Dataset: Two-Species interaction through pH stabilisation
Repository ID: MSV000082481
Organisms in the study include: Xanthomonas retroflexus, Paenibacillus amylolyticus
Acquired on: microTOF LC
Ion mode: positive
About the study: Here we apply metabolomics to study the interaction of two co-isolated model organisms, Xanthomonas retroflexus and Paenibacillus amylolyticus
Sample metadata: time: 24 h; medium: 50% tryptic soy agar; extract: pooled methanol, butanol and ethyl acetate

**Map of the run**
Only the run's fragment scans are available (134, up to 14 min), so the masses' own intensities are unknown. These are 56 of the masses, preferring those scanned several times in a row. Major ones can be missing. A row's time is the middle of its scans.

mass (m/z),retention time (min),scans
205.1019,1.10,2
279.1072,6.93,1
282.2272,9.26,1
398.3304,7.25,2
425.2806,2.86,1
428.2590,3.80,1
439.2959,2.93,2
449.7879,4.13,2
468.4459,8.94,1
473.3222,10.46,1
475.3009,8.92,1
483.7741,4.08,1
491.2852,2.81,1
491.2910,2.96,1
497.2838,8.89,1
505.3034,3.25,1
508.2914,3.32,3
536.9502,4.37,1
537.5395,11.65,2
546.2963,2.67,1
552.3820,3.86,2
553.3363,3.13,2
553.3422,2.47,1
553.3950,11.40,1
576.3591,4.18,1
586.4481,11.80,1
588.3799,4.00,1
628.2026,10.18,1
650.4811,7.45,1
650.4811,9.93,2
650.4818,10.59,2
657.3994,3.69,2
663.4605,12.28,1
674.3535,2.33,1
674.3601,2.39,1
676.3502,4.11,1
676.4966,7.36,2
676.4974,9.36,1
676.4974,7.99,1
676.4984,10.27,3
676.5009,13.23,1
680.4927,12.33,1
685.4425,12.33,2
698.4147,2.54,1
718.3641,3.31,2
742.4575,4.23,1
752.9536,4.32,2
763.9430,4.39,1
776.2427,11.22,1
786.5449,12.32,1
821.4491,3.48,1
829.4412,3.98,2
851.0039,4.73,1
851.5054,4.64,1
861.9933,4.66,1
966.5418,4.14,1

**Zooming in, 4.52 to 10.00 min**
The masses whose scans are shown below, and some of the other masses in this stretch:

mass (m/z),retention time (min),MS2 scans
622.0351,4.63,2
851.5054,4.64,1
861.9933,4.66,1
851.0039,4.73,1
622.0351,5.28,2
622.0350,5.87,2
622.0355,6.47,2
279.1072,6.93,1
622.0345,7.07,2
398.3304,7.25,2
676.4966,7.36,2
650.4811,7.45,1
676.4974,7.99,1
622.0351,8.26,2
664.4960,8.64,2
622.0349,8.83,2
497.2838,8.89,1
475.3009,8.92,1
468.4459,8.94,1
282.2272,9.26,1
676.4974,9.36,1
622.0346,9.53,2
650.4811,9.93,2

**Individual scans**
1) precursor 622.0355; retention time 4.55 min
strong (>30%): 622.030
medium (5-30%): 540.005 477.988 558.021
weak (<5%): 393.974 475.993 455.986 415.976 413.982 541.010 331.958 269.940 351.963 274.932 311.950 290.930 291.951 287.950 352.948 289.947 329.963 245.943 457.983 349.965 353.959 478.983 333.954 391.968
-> Reads as inorganic or metal-containing ion. This scan alone may not settle the call. Confidence 0.76.

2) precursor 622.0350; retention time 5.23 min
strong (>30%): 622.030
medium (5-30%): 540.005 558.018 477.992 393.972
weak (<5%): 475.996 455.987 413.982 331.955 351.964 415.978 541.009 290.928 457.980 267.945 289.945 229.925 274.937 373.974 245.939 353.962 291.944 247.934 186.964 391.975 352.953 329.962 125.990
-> Reads as inorganic or metal-containing ion. This scan alone may not settle the call. Confidence 0.76.

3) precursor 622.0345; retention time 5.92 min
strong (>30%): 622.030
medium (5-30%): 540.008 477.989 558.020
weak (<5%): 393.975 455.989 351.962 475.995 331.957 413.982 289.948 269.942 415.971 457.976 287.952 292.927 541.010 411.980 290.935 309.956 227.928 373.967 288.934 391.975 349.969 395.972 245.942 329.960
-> Reads as inorganic or metal-containing ion. This scan alone may not settle the call. Confidence 0.71.

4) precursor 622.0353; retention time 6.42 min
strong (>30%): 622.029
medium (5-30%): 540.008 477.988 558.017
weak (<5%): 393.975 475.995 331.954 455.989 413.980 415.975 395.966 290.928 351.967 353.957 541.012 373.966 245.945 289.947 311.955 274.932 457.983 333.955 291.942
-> Reads as inorganic or metal-containing ion. This scan alone may not settle the call. Confidence 0.74.

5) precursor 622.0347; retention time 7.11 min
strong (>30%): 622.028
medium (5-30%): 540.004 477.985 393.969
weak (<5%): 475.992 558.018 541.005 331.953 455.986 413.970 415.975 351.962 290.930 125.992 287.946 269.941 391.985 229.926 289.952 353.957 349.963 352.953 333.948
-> Reads as inorganic or metal-containing ion. This scan alone may not settle the call. Confidence 0.78.

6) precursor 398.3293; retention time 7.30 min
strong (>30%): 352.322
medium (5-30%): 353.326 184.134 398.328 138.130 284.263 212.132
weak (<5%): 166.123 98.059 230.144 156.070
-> Ion formula probably C23H44NO4+. Confidence 0.75.
Annotated peaks: 138.130: C9H16N+; 184.134: C10H18NO2+; 212.132: C11H18NO3+ (loss of C12H26O); 284.263: C17H34NO2+ (loss of C6H10O2); 352.322: C22H42NO2+ (loss of CH2O2); 398.328: C23H44NO4+ (precursor)

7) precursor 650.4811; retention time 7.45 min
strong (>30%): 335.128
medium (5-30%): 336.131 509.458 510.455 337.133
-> Ion formula probably C34H69NO8P+. Confidence 0.87. Class: Glycerophospholipids.
Annotated peaks: 509.458: C32H61O4+ (loss of C2H8NO4P); 510.455: C31H60NO4+ (loss of C3H9O4P)

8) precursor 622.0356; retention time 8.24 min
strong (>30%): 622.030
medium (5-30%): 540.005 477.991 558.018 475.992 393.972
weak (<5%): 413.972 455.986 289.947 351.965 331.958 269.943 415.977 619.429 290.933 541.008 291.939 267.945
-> Reads as inorganic or metal-containing ion. This scan alone may not settle the call. Confidence 0.72.

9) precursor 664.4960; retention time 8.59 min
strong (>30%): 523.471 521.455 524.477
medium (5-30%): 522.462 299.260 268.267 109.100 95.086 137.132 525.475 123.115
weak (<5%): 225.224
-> Likely formula C35H70NO8P ([M+H]+, ion C35H71NO8P+). This scan alone may not settle the call. Confidence 0.74.
Annotated peaks: 95.086: C7H11+; 109.100: C8H13+; 137.132: C10H17+; 225.224: C15H29O+; 268.267: C17H34NO+; 299.260: C18H35O3+; 522.462: C29H65NO4P+ (loss of C6H6O4); 523.471: C33H63O4+ (loss of C2H8NO4P)

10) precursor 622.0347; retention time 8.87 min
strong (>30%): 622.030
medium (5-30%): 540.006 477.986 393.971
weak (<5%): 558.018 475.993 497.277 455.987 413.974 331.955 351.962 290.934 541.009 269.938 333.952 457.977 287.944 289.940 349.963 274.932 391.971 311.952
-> Reads as inorganic or metal-containing ion. This scan alone may not settle the call. Confidence 0.70.

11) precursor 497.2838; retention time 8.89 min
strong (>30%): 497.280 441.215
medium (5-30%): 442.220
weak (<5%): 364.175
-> [M+Na]+ of C28H43O4P; best candidate, uncertain: bis(2,4-ditert-butylphenyl) hydrogen phosphate, CC(C)(C)c1ccc(OP(=O)(O)Oc2ccc(C(C)(C)C)cc2C(C)(C)C)c(C(C)(C)C)c1. Confidence 0.51. Class: Organic phosphoric acids and derivatives. This ion alone may not settle the call.
Annotated peaks: 441.215: C24H35NaO4P+ (loss of C4H8); 497.280: C28H43NaO4P+ (precursor)

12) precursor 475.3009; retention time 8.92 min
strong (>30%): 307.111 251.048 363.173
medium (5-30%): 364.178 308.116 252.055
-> Appears at about the same time as scan 11, and the two masses fit one molecule, C28H43O4P, as [M+Na]+ there and [M+H]+ here. The ion is then C28H44O4P+.
Annotated peaks: 307.111: C16H20O4P+ (loss of C12H24); 363.173: C20H28O4P+ (loss of C8H16)

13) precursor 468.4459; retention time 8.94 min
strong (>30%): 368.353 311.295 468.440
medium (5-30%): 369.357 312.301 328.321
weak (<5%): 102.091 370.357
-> [M+H]+ of C29H57NO3; a weak lead is CCCCCCCCCCCCCCCCCC(=O)OCCN1C(C)(C)CC(O)CC1(C)C or something close to it. Confidence 0.63. Class: Fatty Acyls.
Annotated peaks: 102.091: C5H12NO+; 311.295: C20H39O2+ (loss of C9H19NO); 328.321: C20H42NO2+ (loss of C9H16O); 368.353: C23H46NO2+ (loss of C6H12O); 468.440: C29H58NO3+ (precursor)

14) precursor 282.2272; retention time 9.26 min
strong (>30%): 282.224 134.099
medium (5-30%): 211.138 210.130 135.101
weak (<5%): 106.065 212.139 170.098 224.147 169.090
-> Ion formula probably C17H32NS+. Confidence 0.58.
Annotated peaks: 106.065: C7H8N+; 210.130: C12H20NS+ (loss of C5H12); 282.224: C17H32NS+ (precursor)

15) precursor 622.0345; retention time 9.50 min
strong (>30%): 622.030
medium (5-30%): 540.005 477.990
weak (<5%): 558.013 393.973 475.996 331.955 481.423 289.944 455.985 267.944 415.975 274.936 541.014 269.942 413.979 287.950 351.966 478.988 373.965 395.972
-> Reads as inorganic or metal-containing ion. This scan alone may not settle the call. Confidence 0.72.

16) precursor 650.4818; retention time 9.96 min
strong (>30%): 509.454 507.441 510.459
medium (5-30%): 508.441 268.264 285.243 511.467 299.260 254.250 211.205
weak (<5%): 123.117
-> Ion formula probably C34H69NO8P+. This scan alone may not settle the call. Confidence 0.56.
Annotated peaks: 123.117: C9H15+; 211.205: C14H27O+; 254.250: C16H32NO+; 268.264: C17H34NO+; 285.243: C17H33O3+; 299.260: C18H35O3+; 508.441: C31H58NO4+

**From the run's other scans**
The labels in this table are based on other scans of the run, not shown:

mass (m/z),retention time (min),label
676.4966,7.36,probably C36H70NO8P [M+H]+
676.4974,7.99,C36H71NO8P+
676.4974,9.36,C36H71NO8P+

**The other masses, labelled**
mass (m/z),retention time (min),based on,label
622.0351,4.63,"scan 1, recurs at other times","probably an inorganic or metal-containing ion (perhaps background, or a peak's tail)"
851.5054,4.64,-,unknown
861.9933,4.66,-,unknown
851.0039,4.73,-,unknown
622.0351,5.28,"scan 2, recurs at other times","probably an inorganic or metal-containing ion (perhaps background, or a peak's tail)"
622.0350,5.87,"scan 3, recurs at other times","probably an inorganic or metal-containing ion (perhaps background, or a peak's tail)"
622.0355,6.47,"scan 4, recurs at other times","probably an inorganic or metal-containing ion (perhaps background, or a peak's tail)"
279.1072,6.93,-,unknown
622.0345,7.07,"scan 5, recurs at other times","probably an inorganic or metal-containing ion (perhaps background, or a peak's tail)"
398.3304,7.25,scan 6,tentatively C23H44NO4+
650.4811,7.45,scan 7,tentatively C34H69NO8P+
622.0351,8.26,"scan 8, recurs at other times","probably an inorganic or metal-containing ion (perhaps background, or a peak's tail)"
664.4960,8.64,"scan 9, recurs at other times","probably C35H70NO8P [M+H]+ (perhaps background, or a peak's tail)"
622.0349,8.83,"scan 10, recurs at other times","probably an inorganic or metal-containing ion (perhaps background, or a peak's tail)"
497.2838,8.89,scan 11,"tentatively bis(2,4-ditert-butylphenyl) hydrogen phosphate, C28H43O4P [M+Na]+, usually a lab contaminant"
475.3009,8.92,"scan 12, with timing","probably [M+H]+ of the molecule that gives 497.2838 (C28H43O4P), usually a lab contaminant"
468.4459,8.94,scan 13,"tentatively CCCCCCCCCCCCCCCCCC(=O)OCCN1C(C)(C)CC(O)CC1(C)C or an isomer, C29H57NO3 [M+H]+, usually a lab contaminant"
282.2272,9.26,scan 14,tentatively C17H32NS+
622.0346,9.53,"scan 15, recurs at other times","probably an inorganic or metal-containing ion (perhaps background, or a peak's tail)"
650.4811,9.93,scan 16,tentatively C34H69NO8P+

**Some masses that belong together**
- At 8.89 min, 2 masses probably come from one molecule, tentatively bis(2,4-ditert-butylphenyl) hydrogen phosphate (C28H43O4P), usually a lab contaminant: 497.2838 [M+Na]+ and 475.3009 [M+H]+.